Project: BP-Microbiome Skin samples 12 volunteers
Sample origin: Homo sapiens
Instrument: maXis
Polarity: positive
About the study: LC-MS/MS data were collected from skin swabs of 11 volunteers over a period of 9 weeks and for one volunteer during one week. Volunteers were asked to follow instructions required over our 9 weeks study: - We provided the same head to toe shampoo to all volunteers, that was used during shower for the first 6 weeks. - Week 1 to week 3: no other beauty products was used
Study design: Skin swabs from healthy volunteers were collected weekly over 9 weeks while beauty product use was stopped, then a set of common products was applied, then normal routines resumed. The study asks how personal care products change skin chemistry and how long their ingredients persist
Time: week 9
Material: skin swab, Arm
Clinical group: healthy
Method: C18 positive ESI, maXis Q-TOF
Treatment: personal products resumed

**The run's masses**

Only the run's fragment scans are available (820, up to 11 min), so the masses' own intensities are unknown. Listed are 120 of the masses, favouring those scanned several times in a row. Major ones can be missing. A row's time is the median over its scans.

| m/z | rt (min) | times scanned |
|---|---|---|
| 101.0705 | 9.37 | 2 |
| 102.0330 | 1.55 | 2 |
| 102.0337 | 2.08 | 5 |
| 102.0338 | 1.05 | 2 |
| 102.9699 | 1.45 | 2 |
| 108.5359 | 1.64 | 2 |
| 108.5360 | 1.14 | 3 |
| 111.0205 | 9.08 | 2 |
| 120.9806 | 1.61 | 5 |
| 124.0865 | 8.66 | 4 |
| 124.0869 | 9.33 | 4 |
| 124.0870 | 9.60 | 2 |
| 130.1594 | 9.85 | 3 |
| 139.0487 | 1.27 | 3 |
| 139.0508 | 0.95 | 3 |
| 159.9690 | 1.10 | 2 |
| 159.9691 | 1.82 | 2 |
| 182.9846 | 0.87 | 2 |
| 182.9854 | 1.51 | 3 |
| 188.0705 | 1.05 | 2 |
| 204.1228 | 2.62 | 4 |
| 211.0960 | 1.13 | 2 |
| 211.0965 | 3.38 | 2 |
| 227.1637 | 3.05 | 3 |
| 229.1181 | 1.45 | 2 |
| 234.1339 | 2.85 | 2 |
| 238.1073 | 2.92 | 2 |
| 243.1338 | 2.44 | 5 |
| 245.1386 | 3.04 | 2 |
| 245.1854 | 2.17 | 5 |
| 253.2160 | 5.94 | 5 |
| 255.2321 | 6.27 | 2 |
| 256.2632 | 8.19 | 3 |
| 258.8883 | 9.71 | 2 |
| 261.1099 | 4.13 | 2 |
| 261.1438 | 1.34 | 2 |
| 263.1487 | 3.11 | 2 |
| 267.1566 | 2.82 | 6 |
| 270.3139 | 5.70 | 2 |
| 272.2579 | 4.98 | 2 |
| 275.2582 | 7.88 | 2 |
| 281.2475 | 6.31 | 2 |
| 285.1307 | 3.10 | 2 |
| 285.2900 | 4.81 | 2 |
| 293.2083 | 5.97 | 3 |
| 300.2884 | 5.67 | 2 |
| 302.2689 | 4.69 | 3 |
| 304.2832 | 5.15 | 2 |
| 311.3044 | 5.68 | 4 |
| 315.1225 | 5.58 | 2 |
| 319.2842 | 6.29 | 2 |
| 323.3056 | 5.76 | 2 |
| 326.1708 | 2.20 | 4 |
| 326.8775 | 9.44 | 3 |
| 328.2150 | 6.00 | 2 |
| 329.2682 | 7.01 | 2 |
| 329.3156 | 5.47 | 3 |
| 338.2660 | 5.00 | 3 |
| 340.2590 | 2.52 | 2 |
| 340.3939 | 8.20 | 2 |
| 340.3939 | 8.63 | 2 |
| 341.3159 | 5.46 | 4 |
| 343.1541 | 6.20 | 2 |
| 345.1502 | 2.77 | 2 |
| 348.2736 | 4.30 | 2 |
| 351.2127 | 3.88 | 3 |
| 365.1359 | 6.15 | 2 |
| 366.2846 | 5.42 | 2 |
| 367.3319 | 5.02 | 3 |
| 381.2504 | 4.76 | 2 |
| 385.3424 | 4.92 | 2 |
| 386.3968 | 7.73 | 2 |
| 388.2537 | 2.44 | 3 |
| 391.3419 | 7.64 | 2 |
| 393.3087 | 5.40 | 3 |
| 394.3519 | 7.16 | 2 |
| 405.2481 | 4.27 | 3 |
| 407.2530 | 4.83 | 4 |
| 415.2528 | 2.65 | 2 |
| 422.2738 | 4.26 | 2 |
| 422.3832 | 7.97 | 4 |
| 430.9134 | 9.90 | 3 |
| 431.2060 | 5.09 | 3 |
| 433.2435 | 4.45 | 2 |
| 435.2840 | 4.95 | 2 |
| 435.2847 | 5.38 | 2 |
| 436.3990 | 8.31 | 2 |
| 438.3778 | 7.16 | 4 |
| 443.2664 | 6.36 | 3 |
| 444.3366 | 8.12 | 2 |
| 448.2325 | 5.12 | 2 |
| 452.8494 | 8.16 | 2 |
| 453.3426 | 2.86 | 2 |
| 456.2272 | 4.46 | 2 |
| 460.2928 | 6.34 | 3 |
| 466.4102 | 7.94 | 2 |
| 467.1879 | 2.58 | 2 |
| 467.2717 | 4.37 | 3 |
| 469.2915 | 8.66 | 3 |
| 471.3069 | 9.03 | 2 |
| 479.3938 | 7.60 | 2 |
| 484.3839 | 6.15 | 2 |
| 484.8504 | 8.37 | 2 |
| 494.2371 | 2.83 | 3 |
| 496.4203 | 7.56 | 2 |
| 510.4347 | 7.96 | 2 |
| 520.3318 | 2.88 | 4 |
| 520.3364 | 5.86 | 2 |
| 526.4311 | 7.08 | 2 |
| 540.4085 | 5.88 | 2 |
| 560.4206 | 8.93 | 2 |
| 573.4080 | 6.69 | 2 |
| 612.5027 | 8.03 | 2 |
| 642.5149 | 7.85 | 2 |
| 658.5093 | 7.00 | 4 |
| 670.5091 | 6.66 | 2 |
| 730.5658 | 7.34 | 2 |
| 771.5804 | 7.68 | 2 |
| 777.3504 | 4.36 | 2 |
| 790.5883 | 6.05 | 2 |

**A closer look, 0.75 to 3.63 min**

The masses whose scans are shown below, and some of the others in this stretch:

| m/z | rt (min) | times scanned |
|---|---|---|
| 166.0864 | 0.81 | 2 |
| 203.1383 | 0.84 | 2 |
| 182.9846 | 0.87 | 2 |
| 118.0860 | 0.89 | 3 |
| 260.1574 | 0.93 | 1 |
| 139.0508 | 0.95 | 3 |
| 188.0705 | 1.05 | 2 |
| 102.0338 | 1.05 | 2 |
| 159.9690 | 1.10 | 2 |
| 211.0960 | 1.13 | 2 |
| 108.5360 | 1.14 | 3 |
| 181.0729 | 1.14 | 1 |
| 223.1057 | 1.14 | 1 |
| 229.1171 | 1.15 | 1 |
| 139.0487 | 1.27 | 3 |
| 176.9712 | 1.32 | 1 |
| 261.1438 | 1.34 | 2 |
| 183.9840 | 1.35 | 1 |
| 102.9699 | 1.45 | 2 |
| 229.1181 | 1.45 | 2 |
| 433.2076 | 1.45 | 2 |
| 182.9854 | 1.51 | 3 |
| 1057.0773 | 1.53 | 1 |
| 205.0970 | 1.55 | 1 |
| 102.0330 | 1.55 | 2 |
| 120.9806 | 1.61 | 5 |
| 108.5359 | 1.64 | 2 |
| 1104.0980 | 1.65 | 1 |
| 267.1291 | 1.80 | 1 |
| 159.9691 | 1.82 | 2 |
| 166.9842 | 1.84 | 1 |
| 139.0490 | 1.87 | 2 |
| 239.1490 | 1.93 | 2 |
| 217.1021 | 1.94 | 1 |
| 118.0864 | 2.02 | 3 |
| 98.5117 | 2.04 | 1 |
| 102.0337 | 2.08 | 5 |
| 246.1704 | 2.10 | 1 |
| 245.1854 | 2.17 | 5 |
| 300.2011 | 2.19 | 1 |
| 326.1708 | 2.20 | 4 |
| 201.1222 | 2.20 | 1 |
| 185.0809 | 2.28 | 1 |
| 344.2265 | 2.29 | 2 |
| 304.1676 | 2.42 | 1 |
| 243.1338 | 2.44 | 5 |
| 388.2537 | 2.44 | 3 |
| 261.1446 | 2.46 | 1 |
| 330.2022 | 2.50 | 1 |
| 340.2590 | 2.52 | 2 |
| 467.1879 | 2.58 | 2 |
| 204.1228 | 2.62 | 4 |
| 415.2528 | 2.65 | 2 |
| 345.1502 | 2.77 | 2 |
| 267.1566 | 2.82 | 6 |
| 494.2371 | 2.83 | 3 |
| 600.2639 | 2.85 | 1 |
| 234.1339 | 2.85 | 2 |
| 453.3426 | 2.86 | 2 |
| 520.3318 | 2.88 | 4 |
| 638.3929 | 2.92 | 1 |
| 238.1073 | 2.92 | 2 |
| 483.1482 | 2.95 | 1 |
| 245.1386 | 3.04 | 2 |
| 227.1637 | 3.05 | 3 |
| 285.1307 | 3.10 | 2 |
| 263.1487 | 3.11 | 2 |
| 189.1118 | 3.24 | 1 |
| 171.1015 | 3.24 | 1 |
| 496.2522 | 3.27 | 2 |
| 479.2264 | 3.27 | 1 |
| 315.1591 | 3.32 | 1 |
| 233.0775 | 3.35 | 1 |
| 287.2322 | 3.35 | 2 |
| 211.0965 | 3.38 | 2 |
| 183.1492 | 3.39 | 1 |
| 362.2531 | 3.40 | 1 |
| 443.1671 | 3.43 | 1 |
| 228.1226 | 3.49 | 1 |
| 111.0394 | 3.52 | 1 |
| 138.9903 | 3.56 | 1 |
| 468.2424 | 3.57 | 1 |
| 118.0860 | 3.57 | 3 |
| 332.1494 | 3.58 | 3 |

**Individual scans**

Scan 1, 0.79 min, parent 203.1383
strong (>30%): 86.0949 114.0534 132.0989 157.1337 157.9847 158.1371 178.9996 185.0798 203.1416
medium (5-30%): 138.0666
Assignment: Neutral losses: CH2O2 to 157.1337. Small ions: 86.0949 C5H12N+.

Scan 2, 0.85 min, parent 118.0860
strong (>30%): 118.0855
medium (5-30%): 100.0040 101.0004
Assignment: Composition C5H12NO2+; not identified further. A better scan would help confirm this.

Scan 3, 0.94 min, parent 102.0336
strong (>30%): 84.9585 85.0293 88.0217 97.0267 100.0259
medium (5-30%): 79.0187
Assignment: Tentative composition C7H4N+. Possibly formed in the source. Much of the strong signal is not assigned to this ion.

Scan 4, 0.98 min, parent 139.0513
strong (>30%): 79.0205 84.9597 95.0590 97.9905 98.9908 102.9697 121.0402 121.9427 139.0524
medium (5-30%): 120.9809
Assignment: Composition C6H7N2O2+; not identified further. A better scan would help confirm this. Much of the strong signal is not assigned to this ion.

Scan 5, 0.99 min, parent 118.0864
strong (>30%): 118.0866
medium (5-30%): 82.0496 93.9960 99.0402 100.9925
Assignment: Tentative composition C5H12NO2+.

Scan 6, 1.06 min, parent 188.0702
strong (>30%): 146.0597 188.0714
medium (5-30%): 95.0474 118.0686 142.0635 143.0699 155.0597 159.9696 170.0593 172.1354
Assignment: Composition C11H10NO2+; not identified further.

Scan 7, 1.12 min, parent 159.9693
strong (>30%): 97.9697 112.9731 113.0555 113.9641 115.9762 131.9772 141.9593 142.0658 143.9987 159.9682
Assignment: Tentative composition C4H2NO4S+. A better scan would help confirm this.

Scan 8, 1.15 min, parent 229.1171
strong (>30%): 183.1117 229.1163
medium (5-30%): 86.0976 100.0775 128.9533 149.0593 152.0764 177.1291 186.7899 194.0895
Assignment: Tentative composition C10H17N2O4+. A better scan would help confirm this.

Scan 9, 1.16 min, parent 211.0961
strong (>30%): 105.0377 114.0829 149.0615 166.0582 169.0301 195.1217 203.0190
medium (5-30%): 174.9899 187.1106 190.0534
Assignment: Composition C11H15O4+; not identified further. A better scan would help confirm this. Much of the strong signal is not assigned to this ion.

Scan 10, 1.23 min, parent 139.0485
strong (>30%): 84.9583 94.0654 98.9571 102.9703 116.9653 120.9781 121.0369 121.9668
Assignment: Likely inorganic or metal-containing ion. A better scan would help confirm this.

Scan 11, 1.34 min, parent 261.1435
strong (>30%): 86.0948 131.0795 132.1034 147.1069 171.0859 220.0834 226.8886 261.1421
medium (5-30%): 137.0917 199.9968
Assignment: Composition C11H21N2O5+; not identified further. A better scan would help confirm this.

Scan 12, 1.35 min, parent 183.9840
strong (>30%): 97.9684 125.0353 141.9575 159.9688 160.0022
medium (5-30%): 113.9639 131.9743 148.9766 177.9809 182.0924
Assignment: Likely inorganic or metal-containing ion. A better scan would help confirm this.

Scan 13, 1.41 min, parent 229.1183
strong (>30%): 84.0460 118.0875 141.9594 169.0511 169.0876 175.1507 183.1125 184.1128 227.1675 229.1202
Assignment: Composition C10H17N2O4+; not identified further. A better scan would help confirm this. Much of the strong signal is not assigned to this ion.

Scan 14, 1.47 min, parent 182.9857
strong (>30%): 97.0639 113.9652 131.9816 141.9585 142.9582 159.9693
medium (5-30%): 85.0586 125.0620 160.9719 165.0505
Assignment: Likely inorganic or metal-containing ion. A better scan would help confirm this.

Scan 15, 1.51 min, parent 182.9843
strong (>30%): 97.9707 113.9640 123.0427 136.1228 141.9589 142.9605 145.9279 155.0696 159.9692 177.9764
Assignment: Likely inorganic or metal-containing ion. A better scan would help confirm this.

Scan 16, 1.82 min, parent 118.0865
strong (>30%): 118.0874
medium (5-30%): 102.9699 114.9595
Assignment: Tentative composition C5H12NO2+. A better scan would help confirm this.

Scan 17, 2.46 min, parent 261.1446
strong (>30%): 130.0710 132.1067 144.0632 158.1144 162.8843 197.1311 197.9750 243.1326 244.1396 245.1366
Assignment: Tentative composition C11H21N2O5+. This ion alone may not settle the call.

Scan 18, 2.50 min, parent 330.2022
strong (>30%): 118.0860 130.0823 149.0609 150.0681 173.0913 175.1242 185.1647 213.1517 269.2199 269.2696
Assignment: Small ions: 118.0860 C5H12NO2+.

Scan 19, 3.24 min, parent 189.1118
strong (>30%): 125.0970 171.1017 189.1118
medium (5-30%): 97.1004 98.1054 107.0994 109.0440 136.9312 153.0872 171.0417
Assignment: Likely formula C9H16O4 ([M+H]+, ion C9H17O4+). A better scan would help confirm this.
Annotated peaks:
189.1118 = precursor
171.1017 = C9H15O3+ (loss of H2O)
125.0970 = C8H13O+ (loss of CH2O2 + H2O)
97.1004 = C7H13+ (loss of C2H4O4)

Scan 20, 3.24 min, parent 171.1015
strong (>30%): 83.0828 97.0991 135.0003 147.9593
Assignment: Appears at about the same time as scan 19, and the two masses fit one molecule, C9H16O4, as [M+H]+ there and [M+H-H2O]+ here. That would make the ion C9H15O3+.

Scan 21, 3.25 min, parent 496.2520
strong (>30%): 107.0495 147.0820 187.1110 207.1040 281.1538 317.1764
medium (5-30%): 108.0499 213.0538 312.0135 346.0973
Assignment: Tentative composition C25H38NO9+. A better scan would help confirm this. Much of the strong signal is not assigned to this ion.

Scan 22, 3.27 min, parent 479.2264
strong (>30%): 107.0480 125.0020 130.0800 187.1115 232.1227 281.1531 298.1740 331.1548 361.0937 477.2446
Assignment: Tentative composition C25H35O9+. A better scan would help confirm this. Much of the strong signal is not assigned to this ion.

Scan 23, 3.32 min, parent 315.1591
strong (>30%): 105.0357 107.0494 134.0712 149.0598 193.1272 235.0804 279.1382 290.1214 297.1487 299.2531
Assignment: Likely formula C19H22O4 ([M+H]+, ion C19H23O4+). Much of the strong signal is not assigned to this ion.

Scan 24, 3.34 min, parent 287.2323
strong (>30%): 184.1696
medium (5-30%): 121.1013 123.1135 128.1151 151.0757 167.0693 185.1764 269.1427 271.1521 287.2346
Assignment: Tentative composition C15H31N2O3+. A better scan would help confirm this.
Annotated peaks:
287.2346 = precursor
184.1696 = C11H22NO+
151.0757 = C9H11O2+
121.1013 = C9H13+
Ranked candidates for C15H30N2O3 [M+H]+:
carboxymethyl-dimethyl-[3-(octanoylamino)propyl]azanium, CCCCCCCC(=O)NCCC[N+](C)(C)CC(=O)[O-] 38%
something else 62%

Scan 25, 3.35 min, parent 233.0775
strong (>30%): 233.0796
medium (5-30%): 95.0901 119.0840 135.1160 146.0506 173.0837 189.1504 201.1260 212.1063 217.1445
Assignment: Tentative composition C11H14NaO4+. This ion alone may not settle the call. Much of the strong signal is not assigned to this ion.

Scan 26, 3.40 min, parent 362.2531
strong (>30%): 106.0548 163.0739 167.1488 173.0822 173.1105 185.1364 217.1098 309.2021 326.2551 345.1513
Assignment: Tentative composition C18H36NO6+. A better scan would help confirm this. Much of the strong signal is not assigned to this ion.

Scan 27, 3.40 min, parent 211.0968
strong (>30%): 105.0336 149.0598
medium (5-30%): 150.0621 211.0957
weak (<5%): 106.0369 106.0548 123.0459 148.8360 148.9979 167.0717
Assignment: [M+H]+ of C11H14O4, probably 2-(2-Hydroxyethoxy)ethyl benzoate, O=C(OCCOCCO)c1ccccc1. Likely class: Benzene and substituted derivatives. A better scan would help confirm this.
Annotated peaks:
211.0957 = precursor
149.0598 = C9H9O2+ (piece *CCOC(=O)c1ccccc1)
105.0336 = C7H5O+ benzoyl
Ranked candidates for C11H14O4 [M+H]+:
2-(2-Hydroxyethoxy)ethyl benzoate, O=C(OCCOCCO)c1ccccc1 77%
something else 23%

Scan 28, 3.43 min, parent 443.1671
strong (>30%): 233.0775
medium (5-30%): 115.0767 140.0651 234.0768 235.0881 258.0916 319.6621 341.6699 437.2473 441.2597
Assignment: Appears at about the same time as scan 27, and the two masses fit one molecule, C11H14O4, as [M+H]+ there and [2M+Na]+ here. Tentatively 2-(2-Hydroxyethoxy)ethyl benzoate, O=C(OCCOCCO)c1ccccc1 (C11H14O4, [2M+Na]+). This ion alone may not settle the call.
Annotated peaks:
233.0775 = C11H14NaO4+

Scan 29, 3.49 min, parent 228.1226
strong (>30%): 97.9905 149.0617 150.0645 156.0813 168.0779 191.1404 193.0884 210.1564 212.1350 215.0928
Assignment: Composition C11H18NO4+; not identified further. A better scan would help confirm this. Much of the strong signal is not assigned to this ion.

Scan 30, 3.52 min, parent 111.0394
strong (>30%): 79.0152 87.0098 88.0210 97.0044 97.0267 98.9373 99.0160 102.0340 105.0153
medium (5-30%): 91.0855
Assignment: Unknown.

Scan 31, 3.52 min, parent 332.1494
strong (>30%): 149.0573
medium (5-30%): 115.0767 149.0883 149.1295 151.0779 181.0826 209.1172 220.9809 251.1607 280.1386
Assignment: Tentative composition C18H22NO5+. A better scan would help confirm this. Much of the strong signal is not assigned to this ion.

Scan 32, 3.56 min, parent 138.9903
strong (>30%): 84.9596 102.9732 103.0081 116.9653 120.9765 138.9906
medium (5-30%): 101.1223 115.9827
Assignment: Reads as calcium adduct ion (CaCH7O5+).

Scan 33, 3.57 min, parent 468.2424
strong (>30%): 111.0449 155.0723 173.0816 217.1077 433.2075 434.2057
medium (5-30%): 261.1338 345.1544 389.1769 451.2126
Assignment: Tentative composition C20H38NO11+. A better scan would help confirm this.
Annotated peaks:
433.2075 = C20H33O10+ (loss of H2O + NH3)
389.1769 = C18H29O9+
261.1338 = C12H21O6+
217.1077 = C10H17O5+
173.0816 = C8H13O4+
111.0449 = C6H7O2+

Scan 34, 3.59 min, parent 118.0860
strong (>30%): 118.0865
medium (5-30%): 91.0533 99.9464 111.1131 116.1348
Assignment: Tentative composition C5H12NO2+.

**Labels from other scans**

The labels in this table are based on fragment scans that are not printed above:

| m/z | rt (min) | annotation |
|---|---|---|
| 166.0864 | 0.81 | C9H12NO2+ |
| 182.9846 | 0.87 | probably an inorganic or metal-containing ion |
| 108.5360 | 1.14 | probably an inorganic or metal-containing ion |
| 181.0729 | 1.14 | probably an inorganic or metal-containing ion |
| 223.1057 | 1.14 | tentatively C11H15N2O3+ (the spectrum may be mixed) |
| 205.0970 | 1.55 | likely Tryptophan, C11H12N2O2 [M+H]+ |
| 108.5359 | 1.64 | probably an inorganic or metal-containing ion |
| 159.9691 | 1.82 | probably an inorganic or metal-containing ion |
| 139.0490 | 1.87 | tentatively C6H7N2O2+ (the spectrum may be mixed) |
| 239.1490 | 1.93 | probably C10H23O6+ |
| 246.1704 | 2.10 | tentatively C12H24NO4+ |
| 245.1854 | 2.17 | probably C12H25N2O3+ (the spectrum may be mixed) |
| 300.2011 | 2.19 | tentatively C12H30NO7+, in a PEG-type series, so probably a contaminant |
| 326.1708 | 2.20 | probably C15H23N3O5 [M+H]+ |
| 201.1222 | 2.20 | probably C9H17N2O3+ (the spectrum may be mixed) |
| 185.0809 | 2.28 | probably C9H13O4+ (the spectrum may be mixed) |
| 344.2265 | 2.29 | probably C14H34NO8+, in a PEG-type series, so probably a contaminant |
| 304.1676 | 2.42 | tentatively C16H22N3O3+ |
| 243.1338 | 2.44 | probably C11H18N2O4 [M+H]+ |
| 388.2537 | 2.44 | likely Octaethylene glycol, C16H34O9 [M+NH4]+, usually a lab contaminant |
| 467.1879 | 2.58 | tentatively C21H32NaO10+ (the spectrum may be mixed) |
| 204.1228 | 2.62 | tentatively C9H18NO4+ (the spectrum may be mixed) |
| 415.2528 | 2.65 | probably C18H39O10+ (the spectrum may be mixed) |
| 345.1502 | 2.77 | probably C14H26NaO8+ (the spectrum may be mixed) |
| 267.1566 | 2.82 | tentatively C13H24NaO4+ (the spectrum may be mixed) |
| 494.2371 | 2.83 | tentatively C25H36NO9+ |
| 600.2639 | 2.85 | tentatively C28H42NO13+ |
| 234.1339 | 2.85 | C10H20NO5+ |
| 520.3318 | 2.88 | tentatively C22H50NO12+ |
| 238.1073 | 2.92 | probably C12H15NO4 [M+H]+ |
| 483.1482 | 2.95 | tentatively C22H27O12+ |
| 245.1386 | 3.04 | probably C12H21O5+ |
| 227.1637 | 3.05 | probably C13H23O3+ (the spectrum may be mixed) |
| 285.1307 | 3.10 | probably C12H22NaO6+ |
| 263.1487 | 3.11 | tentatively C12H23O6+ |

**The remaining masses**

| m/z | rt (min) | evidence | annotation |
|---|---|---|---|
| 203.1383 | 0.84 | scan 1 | unknown |
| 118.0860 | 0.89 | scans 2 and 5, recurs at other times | probably C5H12NO2+ (perhaps background, or a peak's tail) |
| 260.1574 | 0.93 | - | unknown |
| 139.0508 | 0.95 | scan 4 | probably C6H7N2O2+ (the spectrum may be mixed) |
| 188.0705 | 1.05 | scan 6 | probably C11H10NO2+ |
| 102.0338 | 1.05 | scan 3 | tentatively C7H4N+ (the spectrum may be mixed) |
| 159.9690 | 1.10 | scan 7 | tentatively C4H2NO4S+ |
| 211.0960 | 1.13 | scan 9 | probably C11H15O4+ (the spectrum may be mixed) |
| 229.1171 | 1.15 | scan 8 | tentatively C10H17N2O4+ |
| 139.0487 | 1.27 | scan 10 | probably an inorganic or metal-containing ion |
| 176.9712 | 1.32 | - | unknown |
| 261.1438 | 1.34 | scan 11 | probably C11H21N2O5+ |
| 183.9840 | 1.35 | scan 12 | probably an inorganic or metal-containing ion |
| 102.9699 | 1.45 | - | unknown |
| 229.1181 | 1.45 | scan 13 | probably C10H17N2O4+ (the spectrum may be mixed) |
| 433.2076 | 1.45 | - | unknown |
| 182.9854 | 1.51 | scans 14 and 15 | probably an inorganic or metal-containing ion |
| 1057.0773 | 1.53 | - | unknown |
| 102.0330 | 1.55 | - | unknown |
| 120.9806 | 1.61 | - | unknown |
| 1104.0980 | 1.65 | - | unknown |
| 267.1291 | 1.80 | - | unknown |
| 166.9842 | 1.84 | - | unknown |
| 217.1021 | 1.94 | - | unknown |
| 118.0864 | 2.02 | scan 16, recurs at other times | tentatively C5H12NO2+ (perhaps background, or a peak's tail) |
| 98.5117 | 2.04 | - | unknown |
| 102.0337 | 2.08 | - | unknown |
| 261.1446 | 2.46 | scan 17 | tentatively C11H21N2O5+ |
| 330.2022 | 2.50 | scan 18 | unknown |
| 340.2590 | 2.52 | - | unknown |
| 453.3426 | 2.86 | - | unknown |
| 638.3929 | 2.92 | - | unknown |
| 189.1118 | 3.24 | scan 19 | probably C9H16O4 [M+H]+ |
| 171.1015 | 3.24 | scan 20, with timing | probably [M+H-H2O]+ of the molecule that gives 189.1118 (C9H16O4) |
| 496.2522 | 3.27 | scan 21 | tentatively C25H38NO9+ (the spectrum may be mixed) |
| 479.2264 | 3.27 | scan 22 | tentatively C25H35O9+ (the spectrum may be mixed) |
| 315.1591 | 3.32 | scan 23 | probably C19H22O4 [M+H]+ (the spectrum may be mixed) |
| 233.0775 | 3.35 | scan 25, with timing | probably [M+Na]+ of the molecule that gives 211.0965 (likely 2-(2-Hydroxyethoxy)ethyl benzoate), usually a lab contaminant |
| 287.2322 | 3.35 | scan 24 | tentatively C15H31N2O3+ |
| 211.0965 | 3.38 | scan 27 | likely 2-(2-Hydroxyethoxy)ethyl benzoate, C11H14O4 [M+H]+, usually a lab contaminant |
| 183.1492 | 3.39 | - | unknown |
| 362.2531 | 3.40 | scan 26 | tentatively C18H36NO6+ (the spectrum may be mixed) |
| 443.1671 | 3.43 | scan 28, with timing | probably [2M+Na]+ of the molecule that gives 211.0965 (likely 2-(2-Hydroxyethoxy)ethyl benzoate), usually a lab contaminant |
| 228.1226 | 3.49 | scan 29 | probably C11H18NO4+ (the spectrum may be mixed) |
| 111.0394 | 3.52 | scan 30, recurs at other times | unknown (perhaps background, or a peak's tail) |
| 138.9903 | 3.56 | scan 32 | probably a calcium adduct ion |
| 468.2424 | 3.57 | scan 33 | tentatively C20H38NO11+ |
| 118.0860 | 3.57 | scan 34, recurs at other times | tentatively C5H12NO2+ (perhaps background, or a peak's tail) |
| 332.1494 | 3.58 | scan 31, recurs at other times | tentatively C18H22NO5+ (the spectrum may be mixed) (perhaps background, or a peak's tail) |

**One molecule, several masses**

- At 3.24 min, 2 masses probably come from one molecule, C9H16O4: 189.1118 [M+H]+ and 171.1015 [M+H-H2O]+.
- At 3.38 min, 3 masses probably come from one molecule, likely 2-(2-Hydroxyethoxy)ethyl benzoate (C11H14O4), usually a lab contaminant: 211.0965 [M+H]+, 233.0775 [M+Na]+ and 443.1671 [2M+Na]+.